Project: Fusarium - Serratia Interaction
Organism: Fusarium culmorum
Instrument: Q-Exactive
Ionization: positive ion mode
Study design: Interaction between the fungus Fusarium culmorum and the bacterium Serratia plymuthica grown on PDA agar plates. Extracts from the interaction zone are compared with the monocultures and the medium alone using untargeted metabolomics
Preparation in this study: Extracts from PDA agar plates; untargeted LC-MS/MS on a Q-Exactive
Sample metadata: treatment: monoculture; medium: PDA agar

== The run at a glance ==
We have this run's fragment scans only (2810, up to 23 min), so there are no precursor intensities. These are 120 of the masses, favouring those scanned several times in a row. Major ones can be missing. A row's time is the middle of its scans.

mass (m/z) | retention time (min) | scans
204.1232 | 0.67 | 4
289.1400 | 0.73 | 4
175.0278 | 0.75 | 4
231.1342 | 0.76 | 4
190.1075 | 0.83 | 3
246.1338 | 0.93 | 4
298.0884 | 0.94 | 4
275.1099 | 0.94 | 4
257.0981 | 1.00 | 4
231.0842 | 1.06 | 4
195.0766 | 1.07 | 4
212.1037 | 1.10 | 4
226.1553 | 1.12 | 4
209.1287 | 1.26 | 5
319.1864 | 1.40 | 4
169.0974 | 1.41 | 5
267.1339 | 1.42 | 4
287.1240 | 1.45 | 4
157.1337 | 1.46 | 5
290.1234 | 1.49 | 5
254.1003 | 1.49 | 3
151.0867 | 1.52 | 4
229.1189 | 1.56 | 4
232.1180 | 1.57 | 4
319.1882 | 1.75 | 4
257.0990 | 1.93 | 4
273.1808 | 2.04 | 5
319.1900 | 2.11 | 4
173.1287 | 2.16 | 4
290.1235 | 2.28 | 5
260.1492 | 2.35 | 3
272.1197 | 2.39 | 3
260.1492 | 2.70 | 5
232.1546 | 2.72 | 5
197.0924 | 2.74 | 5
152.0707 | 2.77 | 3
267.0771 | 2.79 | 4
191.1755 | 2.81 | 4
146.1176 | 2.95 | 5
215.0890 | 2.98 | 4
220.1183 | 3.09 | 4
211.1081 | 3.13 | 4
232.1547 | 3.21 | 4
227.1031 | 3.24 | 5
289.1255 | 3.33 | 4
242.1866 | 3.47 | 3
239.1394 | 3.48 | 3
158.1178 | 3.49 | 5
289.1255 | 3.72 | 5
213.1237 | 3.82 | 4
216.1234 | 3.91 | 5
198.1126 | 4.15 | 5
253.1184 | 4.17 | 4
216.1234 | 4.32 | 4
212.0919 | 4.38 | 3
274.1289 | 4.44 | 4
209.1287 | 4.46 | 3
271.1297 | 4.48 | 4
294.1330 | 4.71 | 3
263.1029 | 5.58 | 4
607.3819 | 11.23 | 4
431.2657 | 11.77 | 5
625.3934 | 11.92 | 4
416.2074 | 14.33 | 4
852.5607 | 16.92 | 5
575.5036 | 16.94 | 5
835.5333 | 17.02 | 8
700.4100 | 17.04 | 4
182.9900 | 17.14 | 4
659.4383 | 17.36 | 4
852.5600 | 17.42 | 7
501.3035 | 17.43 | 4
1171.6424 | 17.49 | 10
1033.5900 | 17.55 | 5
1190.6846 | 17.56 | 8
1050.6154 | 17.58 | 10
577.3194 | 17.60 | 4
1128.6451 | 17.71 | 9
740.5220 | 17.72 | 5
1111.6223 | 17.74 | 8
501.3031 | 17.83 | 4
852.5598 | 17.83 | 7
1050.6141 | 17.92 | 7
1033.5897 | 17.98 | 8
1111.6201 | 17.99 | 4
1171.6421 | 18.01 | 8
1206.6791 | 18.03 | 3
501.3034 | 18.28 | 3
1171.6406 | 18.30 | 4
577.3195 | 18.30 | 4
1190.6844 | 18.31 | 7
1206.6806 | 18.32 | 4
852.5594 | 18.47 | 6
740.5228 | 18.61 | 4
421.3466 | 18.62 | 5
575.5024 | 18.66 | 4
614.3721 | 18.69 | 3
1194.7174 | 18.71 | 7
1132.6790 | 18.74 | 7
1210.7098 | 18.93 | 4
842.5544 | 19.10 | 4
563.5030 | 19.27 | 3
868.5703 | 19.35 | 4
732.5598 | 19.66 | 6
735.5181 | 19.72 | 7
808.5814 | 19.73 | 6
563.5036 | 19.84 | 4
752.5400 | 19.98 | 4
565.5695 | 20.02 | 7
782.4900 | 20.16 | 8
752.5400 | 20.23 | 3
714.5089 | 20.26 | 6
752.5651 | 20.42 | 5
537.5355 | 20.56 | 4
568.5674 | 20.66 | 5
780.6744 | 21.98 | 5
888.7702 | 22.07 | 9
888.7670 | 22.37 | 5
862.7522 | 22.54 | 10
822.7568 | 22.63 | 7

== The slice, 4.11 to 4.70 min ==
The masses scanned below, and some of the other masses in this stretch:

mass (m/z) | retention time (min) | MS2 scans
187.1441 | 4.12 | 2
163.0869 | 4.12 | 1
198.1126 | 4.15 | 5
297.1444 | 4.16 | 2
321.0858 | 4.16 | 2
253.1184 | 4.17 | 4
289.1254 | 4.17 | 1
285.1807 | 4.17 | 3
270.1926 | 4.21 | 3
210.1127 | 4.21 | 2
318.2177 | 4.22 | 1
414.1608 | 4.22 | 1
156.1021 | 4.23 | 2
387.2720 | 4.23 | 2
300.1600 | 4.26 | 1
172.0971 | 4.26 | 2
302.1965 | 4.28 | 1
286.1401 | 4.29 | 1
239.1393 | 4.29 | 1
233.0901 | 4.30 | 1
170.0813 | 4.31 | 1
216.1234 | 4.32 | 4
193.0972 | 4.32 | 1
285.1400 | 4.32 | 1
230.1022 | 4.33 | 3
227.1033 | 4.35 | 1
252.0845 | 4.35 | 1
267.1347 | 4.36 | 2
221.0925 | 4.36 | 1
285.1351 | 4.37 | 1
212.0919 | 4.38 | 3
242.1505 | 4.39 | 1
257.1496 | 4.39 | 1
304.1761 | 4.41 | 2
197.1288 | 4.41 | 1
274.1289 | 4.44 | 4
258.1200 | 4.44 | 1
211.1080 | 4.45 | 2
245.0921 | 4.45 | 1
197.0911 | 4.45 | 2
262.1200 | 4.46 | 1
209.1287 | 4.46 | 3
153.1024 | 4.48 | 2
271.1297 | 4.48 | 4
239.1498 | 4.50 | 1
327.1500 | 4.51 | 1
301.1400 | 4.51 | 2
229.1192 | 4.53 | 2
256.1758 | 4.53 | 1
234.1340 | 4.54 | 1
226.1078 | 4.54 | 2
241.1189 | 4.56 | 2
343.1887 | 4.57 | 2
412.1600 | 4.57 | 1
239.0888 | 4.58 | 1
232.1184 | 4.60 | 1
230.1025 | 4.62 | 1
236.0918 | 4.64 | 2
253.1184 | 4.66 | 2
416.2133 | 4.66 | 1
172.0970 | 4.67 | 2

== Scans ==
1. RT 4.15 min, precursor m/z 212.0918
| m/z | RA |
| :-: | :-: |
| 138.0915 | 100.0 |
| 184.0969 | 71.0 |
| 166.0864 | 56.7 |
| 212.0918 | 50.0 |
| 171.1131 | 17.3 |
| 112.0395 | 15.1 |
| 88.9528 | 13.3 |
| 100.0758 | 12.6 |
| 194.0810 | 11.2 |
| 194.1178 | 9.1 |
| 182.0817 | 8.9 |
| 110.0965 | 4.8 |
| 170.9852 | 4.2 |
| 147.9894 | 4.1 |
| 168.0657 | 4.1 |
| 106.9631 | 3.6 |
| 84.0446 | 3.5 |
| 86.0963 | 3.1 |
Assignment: Composition C10H14NO4+; not identified further. Confidence 1.00.
Peak assignments: 212.0918 C10H14NO4+ (precursor) | 194.0810 C10H12NO3+ (H2O lost) | 184.0969 C9H14NO3+ (CO lost) | 182.0817 C9H12NO3+ (CH2O lost) | 168.0657 C8H10NO3+ (C2H4O lost) | 166.0864 C9H12NO2+ (CH2O2 lost) | 138.0915 C8H12NO+ (C2H2O3 lost) | 112.0395 C5H6NO2+ (C5H8O2 lost) | 110.0965 C7H12N+ (C3H2O4 lost) | 100.0758 C5H10NO+ (C5H4O3 lost)

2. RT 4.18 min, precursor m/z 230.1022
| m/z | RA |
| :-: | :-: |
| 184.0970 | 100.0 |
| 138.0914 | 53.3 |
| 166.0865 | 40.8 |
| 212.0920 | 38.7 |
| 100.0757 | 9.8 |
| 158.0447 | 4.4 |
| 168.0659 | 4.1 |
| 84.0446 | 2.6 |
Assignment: Likely formula C10H15NO5 ([M+H]+, ion C10H16NO5+). Confidence 0.88.
Ranked candidates for C10H15NO5 [M+H]+: 2-(2-oxopiperidin-1-yl)pentanedioic acid, O=C(O)CCC(C(=O)O)N1CCCCC1=O 0.44 | CC(C)C(C(=O)O)N1C(=O)CCC1C(=O)O (in silico) 0.08 | other 0.48
Peak assignments: 212.0920 C10H14NO4+ (H2O lost) | 184.0970 C9H14NO3+ (CH2O2 lost) | 168.0659 C8H10NO3+ (C2H6O2 lost) | 166.0865 C9H12NO2+ (CH2O2 + H2O lost) | 158.0447 C6H8NO4+ (C4H8O lost) | 138.0914 C8H12NO+ (C2H4O4 lost) | 100.0757 C5H10NO+ (C5H6O4 lost)

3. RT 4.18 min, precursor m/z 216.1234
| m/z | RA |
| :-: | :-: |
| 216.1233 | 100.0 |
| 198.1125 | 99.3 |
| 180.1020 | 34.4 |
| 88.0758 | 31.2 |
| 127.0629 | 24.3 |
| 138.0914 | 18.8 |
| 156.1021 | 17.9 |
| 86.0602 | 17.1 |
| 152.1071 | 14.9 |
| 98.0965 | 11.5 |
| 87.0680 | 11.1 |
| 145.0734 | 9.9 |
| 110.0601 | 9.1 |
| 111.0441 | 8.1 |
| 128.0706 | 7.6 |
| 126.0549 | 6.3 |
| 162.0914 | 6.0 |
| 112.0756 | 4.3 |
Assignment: Likely formula C10H17NO4 ([M+H]+, ion C10H18NO4+). Confidence 0.98.
Peak assignments: 216.1233 C10H18NO4+ (precursor) | 198.1125 C10H16NO3+ (H2O lost) | 180.1020 C10H14NO2+ (2 H2O lost) | 162.0914 C10H12NO+ (3 H2O lost) | 156.1021 C8H14NO2+ (C2H4O2 lost) | 152.1071 C9H14NO+ (CH2O2 + H2O lost) | 138.0914 C8H12NO+ (C2H6O3 lost) | 128.0706 C6H10NO2+ (C4H8O2 lost) | 126.0549 C6H8NO2+ (C4H10O2 lost) | 112.0756 C6H10NO+ (C4H8O3 lost) | 111.0441 C6H7O2+ (C4H11NO2 lost) | 110.0601 C6H8NO+ (C4H10O3 lost) | 98.0965 C6H12N+ (C4H6O4 lost) | 88.0758 C4H10NO+ (C6H8O3 lost) | 86.0602 C4H8NO+ (C6H10O3 lost)

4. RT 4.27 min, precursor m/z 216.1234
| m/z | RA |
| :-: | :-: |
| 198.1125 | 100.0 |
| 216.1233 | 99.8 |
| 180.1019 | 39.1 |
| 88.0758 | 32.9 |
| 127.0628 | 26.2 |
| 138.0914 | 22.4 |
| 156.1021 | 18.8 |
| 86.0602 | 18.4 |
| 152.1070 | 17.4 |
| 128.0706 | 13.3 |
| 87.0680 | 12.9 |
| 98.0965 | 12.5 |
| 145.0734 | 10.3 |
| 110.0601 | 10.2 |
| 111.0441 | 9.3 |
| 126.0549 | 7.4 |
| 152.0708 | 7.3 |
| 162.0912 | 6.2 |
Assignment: Likely formula C10H17NO4 ([M+H]+, ion C10H18NO4+). Confidence 0.98.
Peak assignments: 216.1233 C10H18NO4+ (precursor) | 198.1125 C10H16NO3+ (H2O lost) | 180.1019 C10H14NO2+ (2 H2O lost) | 162.0912 C10H12NO+ (3 H2O lost) | 156.1021 C8H14NO2+ (C2H4O2 lost) | 152.1070 C9H14NO+ (CH2O2 + H2O lost) | 152.0708 C8H10NO2+ | 138.0914 C8H12NO+ (C2H6O3 lost) | 128.0706 C6H10NO2+ (C4H8O2 lost) | 126.0549 C6H8NO2+ (C4H10O2 lost) | 111.0441 C6H7O2+ (C4H11NO2 lost) | 110.0601 C6H8NO+ (C4H10O3 lost) | 98.0965 C6H12N+ (C4H6O4 lost) | 88.0758 C4H10NO+ (C6H8O3 lost) | 86.0602 C4H8NO+ (C6H10O3 lost)

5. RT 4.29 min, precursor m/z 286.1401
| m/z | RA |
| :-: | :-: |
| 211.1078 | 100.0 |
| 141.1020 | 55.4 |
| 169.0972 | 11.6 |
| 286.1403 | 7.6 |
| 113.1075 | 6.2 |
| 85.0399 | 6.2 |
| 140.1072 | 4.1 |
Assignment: Likely formula C12H19N3O5 ([M+H]+, ion C12H20N3O5+). Confidence 0.99. Class: Carboxylic acids and derivatives.
Ranked candidates for C12H19N3O5 [M+H]+: CC(C)CC1NC(=O)C(CC(=O)NCC(=O)O)NC1=O (in silico) 0.20 | other 0.80
Peak assignments: 286.1403 C12H20N3O5+ (precursor) | 211.1078 C10H15N2O3+ (C2H5NO2 lost) | 169.0972 C8H13N2O2+ (C4H7NO3 lost) | 141.1020 C7H13N2O+ (C5H7NO4 lost) | 140.1072 C8H14NO+ (C4H6N2O4 lost) | 113.1075 C6H13N2+ (C6H7NO5 lost) | 85.0399 C3H5N2O+

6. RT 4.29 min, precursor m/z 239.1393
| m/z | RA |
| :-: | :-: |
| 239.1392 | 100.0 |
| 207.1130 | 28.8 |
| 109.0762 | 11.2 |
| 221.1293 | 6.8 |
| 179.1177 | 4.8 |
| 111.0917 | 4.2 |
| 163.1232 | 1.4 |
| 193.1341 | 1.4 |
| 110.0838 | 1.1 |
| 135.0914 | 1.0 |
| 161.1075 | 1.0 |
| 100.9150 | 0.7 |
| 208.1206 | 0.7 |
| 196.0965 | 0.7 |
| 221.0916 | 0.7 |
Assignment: Likely formula C12H18N2O3 ([M+H]+, ion C12H19N2O3+). Confidence 0.72.
Peak assignments: 239.1392 C12H19N2O3+ (precursor) | 221.1293 C12H17N2O2+ (H2O lost) | 207.1130 C11H15N2O2+ (CH4O lost) | 193.1341 C11H17N2O+ (CH2O2 lost) | 179.1177 C10H15N2O+ (C2H4O2 lost) | 163.1232 C10H15N2+ (C2H4O3 lost) | 111.0917 C6H11N2+ (C6H8O3 lost) | 109.0762 C6H9N2+ (C6H10O3 lost)

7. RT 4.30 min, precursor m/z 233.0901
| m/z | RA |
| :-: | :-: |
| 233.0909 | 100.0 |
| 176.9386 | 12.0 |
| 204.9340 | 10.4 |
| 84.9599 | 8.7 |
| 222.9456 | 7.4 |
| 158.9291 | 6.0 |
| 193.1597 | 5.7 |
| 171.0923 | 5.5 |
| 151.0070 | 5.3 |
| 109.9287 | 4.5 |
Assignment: Composition C10H14N2NaO3+; not identified further. This ion alone may not settle the call.

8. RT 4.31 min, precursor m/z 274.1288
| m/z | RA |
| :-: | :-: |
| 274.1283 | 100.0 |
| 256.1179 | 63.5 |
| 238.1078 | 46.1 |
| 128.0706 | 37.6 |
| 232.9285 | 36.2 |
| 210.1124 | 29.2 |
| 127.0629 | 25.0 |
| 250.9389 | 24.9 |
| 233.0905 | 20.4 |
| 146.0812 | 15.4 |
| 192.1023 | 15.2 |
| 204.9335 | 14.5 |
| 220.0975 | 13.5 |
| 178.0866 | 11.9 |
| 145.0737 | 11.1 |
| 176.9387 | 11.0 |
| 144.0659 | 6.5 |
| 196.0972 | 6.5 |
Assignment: Likely formula C12H19NO6 ([M+H]+, ion C12H20NO6+). Confidence 0.89.
Peak assignments: 274.1283 C12H20NO6+ (precursor) | 256.1179 C12H18NO5+ (H2O lost) | 238.1078 C12H16NO4+ (2 H2O lost) | 220.0975 C12H14NO3+ (3 H2O lost) | 210.1124 C11H16NO3+ (CH2O2 + H2O lost) | 196.0972 C10H14NO3+ (C2H6O3 lost) | 192.1023 C11H14NO2+ | 178.0866 C10H12NO2+ | 146.0812 C6H12NO3+ (C6H8O3 lost) | 144.0659 C6H10NO3+ (C6H10O3 lost) | 128.0706 C6H10NO2+ (C6H10O4 lost)

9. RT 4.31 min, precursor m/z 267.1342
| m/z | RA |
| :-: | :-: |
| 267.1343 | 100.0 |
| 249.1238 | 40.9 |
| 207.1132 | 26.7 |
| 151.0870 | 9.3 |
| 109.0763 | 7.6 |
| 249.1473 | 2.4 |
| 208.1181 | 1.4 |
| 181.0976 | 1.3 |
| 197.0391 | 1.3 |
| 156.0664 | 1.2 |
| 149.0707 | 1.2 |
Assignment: Composition C13H19N2O4+; not identified further. Confidence 0.98.
Peak assignments: 267.1343 C13H19N2O4+ (precursor) | 249.1238 C13H17N2O3+ (H2O lost) | 207.1132 C11H15N2O2+ (C2H4O2 lost) | 151.0870 C8H11N2O+ (C5H8O3 lost) | 109.0763 C6H9N2+ (C7H10O4 lost)

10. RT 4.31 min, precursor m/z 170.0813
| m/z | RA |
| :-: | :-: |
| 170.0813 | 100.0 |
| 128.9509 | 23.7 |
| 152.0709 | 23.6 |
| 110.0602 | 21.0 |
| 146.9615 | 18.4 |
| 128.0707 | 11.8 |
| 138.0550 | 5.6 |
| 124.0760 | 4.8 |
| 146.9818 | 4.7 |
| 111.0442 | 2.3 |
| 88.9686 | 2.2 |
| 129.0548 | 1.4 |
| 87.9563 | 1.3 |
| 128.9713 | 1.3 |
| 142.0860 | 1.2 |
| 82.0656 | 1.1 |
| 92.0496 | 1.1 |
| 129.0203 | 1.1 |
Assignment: Composition C8H12NO3+; not identified further. Confidence 1.00.
Peak assignments: 170.0813 C8H12NO3+ (precursor) | 152.0709 C8H10NO2+ (H2O lost) | 142.0860 C7H12NO2+ (CO lost) | 138.0550 C7H8NO2+ (CH4O lost) | 129.0548 C6H9O3+ (C2H3N lost) | 128.0707 C6H10NO2+ (C2H2O lost) | 124.0760 C7H10NO+ (CH2O2 lost) | 111.0442 C6H7O2+ (C2H5NO lost) | 110.0602 C6H8NO+ (C2H4O2 lost) | 92.0496 C6H6N+ (C2H6O3 lost) | 82.0656 C5H8N+ (C3H4O3 lost)

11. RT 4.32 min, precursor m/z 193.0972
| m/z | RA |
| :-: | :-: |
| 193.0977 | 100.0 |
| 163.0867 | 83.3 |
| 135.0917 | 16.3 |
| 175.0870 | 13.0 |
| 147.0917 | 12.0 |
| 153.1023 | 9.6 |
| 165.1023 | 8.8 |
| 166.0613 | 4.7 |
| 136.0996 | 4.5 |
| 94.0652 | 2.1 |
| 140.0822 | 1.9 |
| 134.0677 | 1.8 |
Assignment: Composition C10H13N2O2+; not identified further. Confidence 0.96.
Peak assignments: 193.0977 C10H13N2O2+ (precursor) | 175.0870 C10H11N2O+ (H2O lost) | 165.1023 C9H13N2O+ (CO lost) | 163.0867 C9H11N2O+ (CH2O lost) | 147.0917 C9H11N2+ (CH2O2 lost) | 135.0917 C8H11N2+ (C2H2O2 lost)

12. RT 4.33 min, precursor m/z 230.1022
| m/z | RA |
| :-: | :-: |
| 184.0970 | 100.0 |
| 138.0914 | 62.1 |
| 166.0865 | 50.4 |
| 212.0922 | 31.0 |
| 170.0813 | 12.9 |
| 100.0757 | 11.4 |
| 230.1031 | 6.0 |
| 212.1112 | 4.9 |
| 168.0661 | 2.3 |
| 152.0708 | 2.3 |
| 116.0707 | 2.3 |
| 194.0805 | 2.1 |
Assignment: Likely formula C10H15NO5 ([M+H]+, ion C10H16NO5+). Confidence 0.88.
Ranked candidates for C10H15NO5 [M+H]+: 2-(2-oxopiperidin-1-yl)pentanedioic acid, O=C(O)CCC(C(=O)O)N1CCCCC1=O 0.44 | CC(C)C(C(=O)O)N1C(=O)CCC1C(=O)O (in silico) 0.08 | other 0.48
Peak assignments: 230.1031 C10H16NO5+ (precursor) | 212.0922 C10H14NO4+ (H2O lost) | 184.0970 C9H14NO3+ (CH2O2 lost) | 170.0813 C8H12NO3+ (C2H4O2 lost) | 166.0865 C9H12NO2+ (CH2O2 + H2O lost) | 138.0914 C8H12NO+ (C2H4O4 lost) | 100.0757 C5H10NO+ (C5H6O4 lost)

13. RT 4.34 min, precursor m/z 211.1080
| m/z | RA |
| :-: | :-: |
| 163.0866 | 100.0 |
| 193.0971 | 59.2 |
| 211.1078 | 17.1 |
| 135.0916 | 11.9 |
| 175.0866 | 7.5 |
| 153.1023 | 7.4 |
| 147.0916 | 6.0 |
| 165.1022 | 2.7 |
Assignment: Composition C10H15N2O3+; not identified further. Confidence 1.00.
Peak assignments: 211.1078 C10H15N2O3+ (precursor) | 193.0971 C10H13N2O2+ (H2O lost) | 175.0866 C10H11N2O+ (2 H2O lost) | 163.0866 C9H11N2O+ (CH4O2 lost) | 153.1023 C8H13N2O+ (C2H2O2 lost) | 147.0916 C9H11N2+ (CH2O2 + H2O lost) | 135.0916 C8H11N2+ (C2H4O3 lost)

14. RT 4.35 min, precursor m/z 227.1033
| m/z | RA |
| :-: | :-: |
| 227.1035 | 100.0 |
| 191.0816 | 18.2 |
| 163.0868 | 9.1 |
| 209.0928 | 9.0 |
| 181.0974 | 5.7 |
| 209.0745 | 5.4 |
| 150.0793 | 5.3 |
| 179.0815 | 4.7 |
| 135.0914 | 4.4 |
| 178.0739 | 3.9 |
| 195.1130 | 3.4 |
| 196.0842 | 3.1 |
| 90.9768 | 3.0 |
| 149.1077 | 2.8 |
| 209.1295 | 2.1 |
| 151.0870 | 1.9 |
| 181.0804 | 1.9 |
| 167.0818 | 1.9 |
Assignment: Likely formula C10H14N2O4 ([M+H]+, ion C10H15N2O4+). Confidence 0.92.
Peak assignments: 227.1035 C10H15N2O4+ (precursor) | 209.0928 C10H13N2O3+ (H2O lost) | 196.0842 C9H12N2O3+• | 191.0816 C10H11N2O2+ (2 H2O lost) | 181.0974 C9H13N2O2+ (CH2O2 lost) | 179.0815 C9H11N2O2+ (CH4O2 lost) | 178.0739 C9H10N2O2+• | 167.0818 C8H11N2O2+ (C2H4O2 lost) | 163.0868 C9H11N2O+ (CH2O2 + H2O lost) | 151.0870 C8H11N2O+ (C2H4O3 lost) | 150.0793 C8H10N2O+• | 149.1077 C9H13N2+ (CH2O4 lost) | 135.0914 C8H11N2+ (C2H4O4 lost)

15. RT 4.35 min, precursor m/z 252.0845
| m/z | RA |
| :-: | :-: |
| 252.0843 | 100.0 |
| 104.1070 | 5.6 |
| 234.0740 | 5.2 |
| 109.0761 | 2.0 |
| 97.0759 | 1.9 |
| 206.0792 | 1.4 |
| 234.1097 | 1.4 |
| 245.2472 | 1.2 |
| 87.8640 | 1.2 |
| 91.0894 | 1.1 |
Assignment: Elutes with scan 2, and the two masses fit one molecule, C10H15NO5, as [M+H]+ there and [M+Na]+ here. So this ion is probably C10H15NNaO5+.

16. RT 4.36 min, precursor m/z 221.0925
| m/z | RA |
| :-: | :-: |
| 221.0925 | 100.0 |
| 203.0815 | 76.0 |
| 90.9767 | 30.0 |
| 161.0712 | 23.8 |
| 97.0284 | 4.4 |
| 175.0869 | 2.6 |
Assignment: Likely formula C11H12N2O3 ([M+H]+, ion C11H13N2O3+). Confidence 0.93.
Ranked candidates for C11H12N2O3 [M+H]+: 3-(6-methoxy-1H-benzimidazol-2-yl)propanoic acid, COc1ccc2nc(CCC(=O)O)[nH]c2c1 0.10 | other 0.90
Peak assignments: 221.0925 C11H13N2O3+ (precursor) | 203.0815 C11H11N2O2+ (H2O lost) | 161.0712 C9H9N2O+ (C2H4O2 lost) | 97.0284 C5H5O2+ (C6H8N2O lost)

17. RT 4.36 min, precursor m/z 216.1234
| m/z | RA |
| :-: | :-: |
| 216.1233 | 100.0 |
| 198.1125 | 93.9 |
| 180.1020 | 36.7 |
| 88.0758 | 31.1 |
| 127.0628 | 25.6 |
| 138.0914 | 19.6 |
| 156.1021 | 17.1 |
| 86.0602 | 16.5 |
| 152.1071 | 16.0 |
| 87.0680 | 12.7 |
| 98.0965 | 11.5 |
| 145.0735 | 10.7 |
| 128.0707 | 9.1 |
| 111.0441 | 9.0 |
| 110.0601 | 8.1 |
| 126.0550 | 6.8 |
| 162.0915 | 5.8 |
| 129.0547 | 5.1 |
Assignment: Likely formula C10H17NO4 ([M+H]+, ion C10H18NO4+). Confidence 0.98.
Peak assignments: 216.1233 C10H18NO4+ (precursor) | 198.1125 C10H16NO3+ (H2O lost) | 180.1020 C10H14NO2+ (2 H2O lost) | 162.0915 C10H12NO+ (3 H2O lost) | 156.1021 C8H14NO2+ (C2H4O2 lost) | 152.1071 C9H14NO+ (CH2O2 + H2O lost) | 138.0914 C8H12NO+ (C2H6O3 lost) | 129.0547 C6H9O3+ (C4H9NO lost) | 128.0707 C6H10NO2+ (C4H8O2 lost) | 126.0550 C6H8NO2+ (C4H10O2 lost) | 111.0441 C6H7O2+ (C4H11NO2 lost) | 110.0601 C6H8NO+ (C4H10O3 lost) | 98.0965 C6H12N+ (C4H6O4 lost) | 88.0758 C4H10NO+ (C6H8O3 lost) | 86.0602 C4H8NO+ (C6H10O3 lost)

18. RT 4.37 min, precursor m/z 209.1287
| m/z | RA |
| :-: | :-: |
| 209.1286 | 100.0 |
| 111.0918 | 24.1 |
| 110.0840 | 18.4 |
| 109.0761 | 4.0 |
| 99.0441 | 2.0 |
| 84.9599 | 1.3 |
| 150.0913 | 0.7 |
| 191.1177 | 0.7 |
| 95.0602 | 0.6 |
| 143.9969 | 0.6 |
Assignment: Composition C11H17N2O2+; not identified further. Confidence 0.99. Class: Azoles.
Peak assignments: 209.1286 C11H17N2O2+ (precursor) | 111.0918 C6H11N2+ (C5H6O2 lost) | 109.0761 C6H9N2+ (C5H8O2 lost) | 99.0441 C5H7O2+ (C6H10N2 lost)

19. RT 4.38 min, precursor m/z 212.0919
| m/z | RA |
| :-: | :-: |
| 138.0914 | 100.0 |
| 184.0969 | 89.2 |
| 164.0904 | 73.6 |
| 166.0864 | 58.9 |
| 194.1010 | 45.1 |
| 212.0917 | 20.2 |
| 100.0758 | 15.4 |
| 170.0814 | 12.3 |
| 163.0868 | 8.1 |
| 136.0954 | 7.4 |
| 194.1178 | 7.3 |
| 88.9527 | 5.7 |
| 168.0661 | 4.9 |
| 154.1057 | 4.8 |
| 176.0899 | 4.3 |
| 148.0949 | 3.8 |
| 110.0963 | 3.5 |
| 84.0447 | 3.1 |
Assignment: Comes out with scan 2, and the two masses fit one molecule, C10H15NO5, as [M+H]+ there and [M+H-H2O]+ here. So this ion is probably C10H14NO4+.
Peak assignments: 212.0917 C10H14NO4+ (precursor) | 184.0969 C9H14NO3+ (CO lost) | 170.0814 C8H12NO3+ (C2H2O lost) | 168.0661 C8H10NO3+ (C2H4O lost) | 166.0864 C9H12NO2+ (CH2O2 lost) | 138.0914 C8H12NO+ (C2H2O3 lost) | 100.0758 C5H10NO+ (C5H4O3 lost)

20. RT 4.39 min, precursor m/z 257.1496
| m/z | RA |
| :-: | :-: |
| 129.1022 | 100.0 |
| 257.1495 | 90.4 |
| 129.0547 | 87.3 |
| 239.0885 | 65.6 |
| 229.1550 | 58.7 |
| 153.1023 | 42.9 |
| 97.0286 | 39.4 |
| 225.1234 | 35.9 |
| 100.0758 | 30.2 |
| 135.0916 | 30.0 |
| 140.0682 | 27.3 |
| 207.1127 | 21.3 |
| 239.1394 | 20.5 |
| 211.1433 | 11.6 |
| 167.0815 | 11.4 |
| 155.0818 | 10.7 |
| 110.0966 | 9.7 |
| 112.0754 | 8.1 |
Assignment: Best ion formula, uncertain: C12H21N2O4+. Confidence 0.73. Class: Carboxylic acids and derivatives.
Peak assignments: 257.1495 C12H21N2O4+ (precursor) | 239.1394 C12H19N2O3+ (H2O lost) | 229.1550 C11H21N2O3+ (CO lost) | 225.1234 C11H17N2O3+ (CH4O lost) | 211.1433 C11H19N2O2+ (CH2O2 lost) | 207.1127 C11H15N2O2+ | 167.0815 C8H11N2O2+ (C4H10O2 lost) | 155.0818 C7H11N2O2+ (C5H10O2 lost) | 153.1023 C8H13N2O+ (C4H8O3 lost) | 135.0916 C8H11N2+ (C4H10O4 lost) | 129.1022 C6H13N2O+ (C6H8O3 lost) | 129.0547 C6H9O3+ (C6H12N2O lost) | 112.0754 C6H10NO+ (C6H11NO3 lost) | 110.0966 C7H12N+ (C5H9NO4 lost) | 100.0758 C5H10NO+ (C7H11NO3 lost) | 97.0286 C5H5O2+ (C7H16N2O2 lost)

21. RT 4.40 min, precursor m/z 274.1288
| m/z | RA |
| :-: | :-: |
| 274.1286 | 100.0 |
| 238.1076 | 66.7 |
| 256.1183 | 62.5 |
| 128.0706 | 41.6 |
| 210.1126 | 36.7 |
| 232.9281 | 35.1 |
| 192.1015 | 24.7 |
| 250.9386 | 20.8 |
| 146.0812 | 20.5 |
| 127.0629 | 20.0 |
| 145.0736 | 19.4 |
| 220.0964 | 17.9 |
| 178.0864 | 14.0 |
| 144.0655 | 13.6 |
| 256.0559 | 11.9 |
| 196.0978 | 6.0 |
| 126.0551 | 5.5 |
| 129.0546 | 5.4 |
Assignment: Likely formula C12H19NO6 ([M+H]+, ion C12H20NO6+). Confidence 0.90.
Peak assignments: 274.1286 C12H20NO6+ (precursor) | 256.1183 C12H18NO5+ (H2O lost) | 238.1076 C12H16NO4+ (2 H2O lost) | 220.0964 C12H14NO3+ (3 H2O lost) | 210.1126 C11H16NO3+ (CH2O2 + H2O lost) | 196.0978 C10H14NO3+ (C2H6O3 lost) | 192.1015 C11H14NO2+ | 178.0864 C10H12NO2+ | 146.0812 C6H12NO3+ (C6H8O3 lost) | 144.0655 C6H10NO3+ (C6H10O3 lost) | 129.0546 C6H9O3+ (C6H11NO3 lost) | 128.0706 C6H10NO2+ (C6H10O4 lost) | 126.0551 C6H8NO2+ (C6H12O4 lost)

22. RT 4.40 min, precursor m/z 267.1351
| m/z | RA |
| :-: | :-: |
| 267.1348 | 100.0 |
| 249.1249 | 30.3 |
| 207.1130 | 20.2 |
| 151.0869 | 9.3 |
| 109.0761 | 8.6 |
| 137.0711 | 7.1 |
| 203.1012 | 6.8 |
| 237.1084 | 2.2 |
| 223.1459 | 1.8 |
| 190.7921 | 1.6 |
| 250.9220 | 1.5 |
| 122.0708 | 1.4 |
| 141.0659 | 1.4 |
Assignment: Precursor loses H2O to 249.1249, C2H4O2 to 207.1130. Fragments with one fitting formula: 151.0869 C8H11N2O+, 137.0711 C7H9N2O+, 109.0761 C6H9N2+.

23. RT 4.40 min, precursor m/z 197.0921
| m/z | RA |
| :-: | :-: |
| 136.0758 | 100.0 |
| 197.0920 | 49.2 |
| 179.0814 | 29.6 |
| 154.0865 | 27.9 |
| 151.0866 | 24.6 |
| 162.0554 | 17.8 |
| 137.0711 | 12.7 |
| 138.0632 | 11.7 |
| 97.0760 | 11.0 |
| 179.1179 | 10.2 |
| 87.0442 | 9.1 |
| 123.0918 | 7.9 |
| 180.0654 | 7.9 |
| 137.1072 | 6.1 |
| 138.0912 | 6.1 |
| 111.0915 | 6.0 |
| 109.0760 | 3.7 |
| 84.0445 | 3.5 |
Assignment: Composition C9H13N2O3+; not identified further. Confidence 1.00.
Peak assignments: 197.0920 C9H13N2O3+ (precursor) | 180.0654 C9H10NO3+ (NH3 lost) | 179.0814 C9H11N2O2+ (H2O lost) | 162.0554 C9H8NO2+ (H2O + NH3 lost) | 154.0865 C8H12NO2+ (HNCO lost) | 151.0866 C8H11N2O+ (CH2O2 lost) | 138.0912 C8H12NO+ (CHNO2 lost) | 137.0711 C7H9N2O+ (C2H4O2 lost) | 136.0758 C8H10NO+ (CH3NO2 lost) | 123.0918 C7H11N2+ (C2H2O3 lost) | 111.0915 C6H11N2+ (C3H2O3 lost) | 97.0760 C5H9N2+ (C4H4O3 lost) | 87.0442 C4H7O2+ (C5H6N2O lost)

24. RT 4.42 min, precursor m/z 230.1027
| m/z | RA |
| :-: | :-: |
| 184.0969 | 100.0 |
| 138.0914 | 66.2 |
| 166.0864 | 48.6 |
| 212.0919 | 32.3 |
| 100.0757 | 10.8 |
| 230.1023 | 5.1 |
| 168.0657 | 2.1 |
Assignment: Likely formula C10H15NO5 ([M+H]+, ion C10H16NO5+). Confidence 0.88. Class: Carboxylic acids and derivatives.
Ranked candidates for C10H15NO5 [M+H]+: 2-(2-oxopiperidin-1-yl)pentanedioic acid, O=C(O)CCC(C(=O)O)N1CCCCC1=O 0.44 | CC(C)C(C(=O)O)N1C(=O)CCC1C(=O)O (in silico) 0.08 | other 0.48
Peak assignments: 230.1023 C10H16NO5+ (precursor) | 212.0919 C10H14NO4+ (H2O lost) | 184.0969 C9H14NO3+ (CH2O2 lost) | 166.0864 C9H12NO2+ (CH2O2 + H2O lost) | 138.0914 C8H12NO+ (C2H4O4 lost) | 100.0757 C5H10NO+ (C5H6O4 lost)

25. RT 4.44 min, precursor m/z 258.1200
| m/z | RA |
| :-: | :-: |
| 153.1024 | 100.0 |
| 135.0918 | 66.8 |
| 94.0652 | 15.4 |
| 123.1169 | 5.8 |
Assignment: Level 4: C9H15N5O4 | [M+H]+.
Peak assignments: 153.1024 C8H13N2O+ (CH3N3O3 lost) | 135.0918 C8H11N2+ (CH5N3O4 lost) | 94.0652 C6H8N+ (C3H8N4O4 lost)

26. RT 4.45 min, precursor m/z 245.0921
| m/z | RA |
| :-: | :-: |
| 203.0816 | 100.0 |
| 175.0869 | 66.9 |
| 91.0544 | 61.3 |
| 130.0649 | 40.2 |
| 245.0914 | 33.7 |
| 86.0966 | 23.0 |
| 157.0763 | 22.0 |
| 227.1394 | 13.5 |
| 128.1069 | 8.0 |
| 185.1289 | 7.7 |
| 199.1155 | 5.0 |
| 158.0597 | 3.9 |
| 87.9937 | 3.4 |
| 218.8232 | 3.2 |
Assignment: Composition C13H13N2O3+; not identified further. Confidence 0.99.
Peak assignments: 245.0914 C13H13N2O3+ (precursor) | 203.0816 C11H11N2O2+ (C2H2O lost) | 175.0869 C10H11N2O+ (C3H2O2 lost) | 157.0763 C10H9N2+ (C3H4O3 lost) | 130.0649 C9H8N+ (C4H5NO3 lost) | 91.0544 C7H7+ (C6H6N2O3 lost)

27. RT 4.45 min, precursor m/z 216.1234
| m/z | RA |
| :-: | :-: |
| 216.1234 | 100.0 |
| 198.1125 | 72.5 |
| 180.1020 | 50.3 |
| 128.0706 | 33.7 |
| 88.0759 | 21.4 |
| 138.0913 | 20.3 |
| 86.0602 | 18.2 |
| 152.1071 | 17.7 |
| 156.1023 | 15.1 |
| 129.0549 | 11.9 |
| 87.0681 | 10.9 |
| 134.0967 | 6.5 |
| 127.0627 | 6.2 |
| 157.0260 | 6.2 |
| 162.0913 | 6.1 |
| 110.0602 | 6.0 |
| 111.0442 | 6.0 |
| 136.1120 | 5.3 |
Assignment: Likely formula C10H17NO4 ([M+H]+, ion C10H18NO4+). Confidence 0.97.
Peak assignments: 216.1234 C10H18NO4+ (precursor) | 198.1125 C10H16NO3+ (H2O lost) | 180.1020 C10H14NO2+ (2 H2O lost) | 162.0913 C10H12NO+ (3 H2O lost) | 156.1023 C8H14NO2+ (C2H4O2 lost) | 152.1071 C9H14NO+ (CH2O2 + H2O lost) | 138.0913 C8H12NO+ (C2H6O3 lost) | 136.1120 C9H14N+ (CH4O4 lost) | 134.0967 C9H12N+ | 129.0549 C6H9O3+ (C4H9NO lost) | 128.0706 C6H10NO2+ (C4H8O2 lost) | 111.0442 C6H7O2+ (C4H11NO2 lost) | 110.0602 C6H8NO+ (C4H10O3 lost) | 88.0759 C4H10NO+ (C6H8O3 lost) | 86.0602 C4H8NO+ (C6H10O3 lost)

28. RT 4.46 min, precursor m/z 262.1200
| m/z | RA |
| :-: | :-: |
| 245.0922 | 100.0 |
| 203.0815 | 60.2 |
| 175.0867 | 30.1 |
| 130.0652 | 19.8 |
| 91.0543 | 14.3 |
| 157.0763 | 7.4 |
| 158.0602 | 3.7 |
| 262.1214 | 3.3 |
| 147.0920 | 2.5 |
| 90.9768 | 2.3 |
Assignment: Composition C13H16N3O3+; not identified further. Confidence 1.00.
Peak assignments: 262.1214 C13H16N3O3+ (precursor) | 245.0922 C13H13N2O3+ (NH3 lost) | 203.0815 C11H11N2O2+ (C2H5NO lost) | 175.0867 C10H11N2O+ (C3H5NO2 lost) | 157.0763 C10H9N2+ (C3H7NO3 lost) | 130.0652 C9H8N+ (C4H8N2O3 lost) | 91.0543 C7H7+ (C6H9N3O3 lost)

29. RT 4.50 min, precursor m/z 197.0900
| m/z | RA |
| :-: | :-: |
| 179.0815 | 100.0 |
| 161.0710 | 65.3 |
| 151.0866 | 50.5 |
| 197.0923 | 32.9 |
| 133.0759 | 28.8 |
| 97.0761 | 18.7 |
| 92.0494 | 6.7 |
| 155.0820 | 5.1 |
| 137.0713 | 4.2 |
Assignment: Likely formula C9H12N2O3 ([M+H]+, ion C9H13N2O3+). Confidence 0.83.
Peak assignments: 197.0923 C9H13N2O3+ (precursor) | 179.0815 C9H11N2O2+ (H2O lost) | 161.0710 C9H9N2O+ (2 H2O lost) | 155.0820 C7H11N2O2+ (C2H2O lost) | 151.0866 C8H11N2O+ (CH2O2 lost) | 137.0713 C7H9N2O+ (C2H4O2 lost) | 133.0759 C8H9N2+ (CH2O2 + H2O lost) | 97.0761 C5H9N2+ (C4H4O3 lost) | 92.0494 C6H6N+ (C3H7NO3 lost)

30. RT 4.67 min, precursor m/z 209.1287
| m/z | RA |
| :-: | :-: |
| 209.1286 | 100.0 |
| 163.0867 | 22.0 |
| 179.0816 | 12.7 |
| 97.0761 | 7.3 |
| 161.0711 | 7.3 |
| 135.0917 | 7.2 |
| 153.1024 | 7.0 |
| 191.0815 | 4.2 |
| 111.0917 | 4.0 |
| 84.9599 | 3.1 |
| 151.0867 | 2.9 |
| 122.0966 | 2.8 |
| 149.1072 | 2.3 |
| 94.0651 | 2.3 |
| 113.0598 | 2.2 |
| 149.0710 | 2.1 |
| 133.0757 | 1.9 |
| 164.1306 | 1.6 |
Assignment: Composition C11H17N2O2+; not identified further. Confidence 0.91.
Peak assignments: 209.1286 C11H17N2O2+ (precursor) | 179.0816 C9H11N2O2+ (C2H6 lost) | 163.0867 C9H11N2O+ (C2H6O lost) | 161.0711 C9H9N2O+ | 153.1024 C8H13N2O+ (C3H4O lost) | 151.0867 C8H11N2O+ (C3H6O lost) | 149.1072 C9H13N2+ (C2H4O2 lost) | 149.0710 C8H9N2O+ (C3H8O lost) | 135.0917 C8H11N2+ (C3H6O2 lost) | 133.0757 C8H9N2+ (C3H8O2 lost) | 122.0966 C8H12N+ (C3H5NO2 lost) | 113.0598 C6H9O2+ (C5H8N2 lost) | 111.0917 C6H11N2+ (C5H6O2 lost) | 97.0761 C5H9N2+ (C6H8O2 lost) | 94.0651 C6H8N+ (C5H9NO2 lost)

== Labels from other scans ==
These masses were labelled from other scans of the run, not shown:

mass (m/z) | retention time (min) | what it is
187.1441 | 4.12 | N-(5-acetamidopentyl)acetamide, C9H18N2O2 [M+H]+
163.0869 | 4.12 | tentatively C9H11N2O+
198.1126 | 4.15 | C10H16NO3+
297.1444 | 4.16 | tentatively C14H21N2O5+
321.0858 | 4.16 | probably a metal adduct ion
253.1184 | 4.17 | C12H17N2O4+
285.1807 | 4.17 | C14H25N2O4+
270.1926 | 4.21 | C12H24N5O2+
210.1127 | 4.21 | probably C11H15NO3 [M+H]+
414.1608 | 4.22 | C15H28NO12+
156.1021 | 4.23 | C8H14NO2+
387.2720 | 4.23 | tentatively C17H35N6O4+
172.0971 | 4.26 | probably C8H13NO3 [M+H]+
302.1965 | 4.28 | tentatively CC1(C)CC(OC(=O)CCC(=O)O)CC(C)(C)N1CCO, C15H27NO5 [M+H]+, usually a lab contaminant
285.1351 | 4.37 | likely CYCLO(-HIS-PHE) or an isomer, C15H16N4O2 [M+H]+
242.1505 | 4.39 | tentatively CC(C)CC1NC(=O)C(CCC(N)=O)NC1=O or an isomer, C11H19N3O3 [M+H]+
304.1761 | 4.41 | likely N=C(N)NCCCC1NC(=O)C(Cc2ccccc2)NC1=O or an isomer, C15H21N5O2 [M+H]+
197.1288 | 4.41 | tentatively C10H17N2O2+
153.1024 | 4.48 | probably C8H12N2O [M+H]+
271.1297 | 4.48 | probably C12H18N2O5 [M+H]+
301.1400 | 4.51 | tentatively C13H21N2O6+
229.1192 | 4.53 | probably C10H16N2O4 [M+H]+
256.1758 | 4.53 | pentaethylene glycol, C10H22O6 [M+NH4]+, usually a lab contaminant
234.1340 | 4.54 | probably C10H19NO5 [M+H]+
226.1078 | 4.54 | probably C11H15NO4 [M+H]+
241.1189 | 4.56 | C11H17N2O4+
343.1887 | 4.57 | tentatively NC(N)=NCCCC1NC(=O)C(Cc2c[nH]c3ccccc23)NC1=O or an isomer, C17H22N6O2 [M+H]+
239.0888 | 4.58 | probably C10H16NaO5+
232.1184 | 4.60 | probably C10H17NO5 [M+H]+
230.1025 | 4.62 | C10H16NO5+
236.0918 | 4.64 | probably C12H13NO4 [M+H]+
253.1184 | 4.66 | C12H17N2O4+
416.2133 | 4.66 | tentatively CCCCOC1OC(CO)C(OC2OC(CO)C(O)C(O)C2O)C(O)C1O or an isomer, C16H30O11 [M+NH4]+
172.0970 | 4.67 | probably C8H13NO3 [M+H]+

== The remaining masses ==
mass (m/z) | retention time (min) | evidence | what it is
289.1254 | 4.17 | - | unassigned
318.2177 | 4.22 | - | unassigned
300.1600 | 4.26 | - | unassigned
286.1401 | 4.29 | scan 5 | probably C12H19N3O5 [M+H]+
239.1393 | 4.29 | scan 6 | probably C12H18N2O3 [M+H]+
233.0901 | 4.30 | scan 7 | probably C10H14N2NaO3+
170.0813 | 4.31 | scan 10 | C8H12NO3+
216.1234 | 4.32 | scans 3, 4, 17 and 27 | probably C10H17NO4 [M+H]+
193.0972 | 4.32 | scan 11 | C10H13N2O2+
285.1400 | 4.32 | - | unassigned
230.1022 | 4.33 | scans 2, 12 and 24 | probably C10H15NO5 [M+H]+
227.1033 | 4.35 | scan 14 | probably C10H14N2O4 [M+H]+
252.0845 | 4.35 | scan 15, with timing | probably [M+Na]+ of the molecule that gives 230.1022 (C10H15NO5)
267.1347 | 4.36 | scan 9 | C13H19N2O4+
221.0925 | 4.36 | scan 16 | probably C11H12N2O3 [M+H]+
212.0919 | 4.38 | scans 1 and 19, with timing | probably [M+H-H2O]+ of the molecule that gives 230.1022 (C10H15NO5)
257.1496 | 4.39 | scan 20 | tentatively C12H21N2O4+
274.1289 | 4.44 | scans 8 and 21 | probably C12H19NO6 [M+H]+
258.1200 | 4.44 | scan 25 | probably C9H15N5O4 [M+H]+
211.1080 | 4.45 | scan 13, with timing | probably [M+H-H2O]+ of the molecule that gives 229.1192 (C10H16N2O4)
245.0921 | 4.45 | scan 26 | C13H13N2O3+
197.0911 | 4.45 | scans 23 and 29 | probably C9H12N2O3 [M+H]+
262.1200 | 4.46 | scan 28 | C13H16N3O3+
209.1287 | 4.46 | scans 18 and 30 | C11H17N2O2+
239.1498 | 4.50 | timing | probably [M+H]+ of the molecule that gives 256.1758 (pentaethylene glycol), usually a lab contaminant
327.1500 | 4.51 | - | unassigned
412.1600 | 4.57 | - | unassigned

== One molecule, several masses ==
- At 4.33 min, 3 masses probably come from one molecule, C10H15NO5: 230.1022 [M+H]+, 252.0845 [M+Na]+ and 212.0919 [M+H-H2O]+.
- At 4.53 min, 2 masses probably come from one molecule, C10H16N2O4: 229.1192 [M+H]+ and 211.1080 [M+H-H2O]+.
- At 4.53 min, 2 masses probably come from one molecule, pentaethylene glycol (C10H22O6), usually a lab contaminant: 256.1758 [M+NH4]+ and 239.1498 [M+H]+.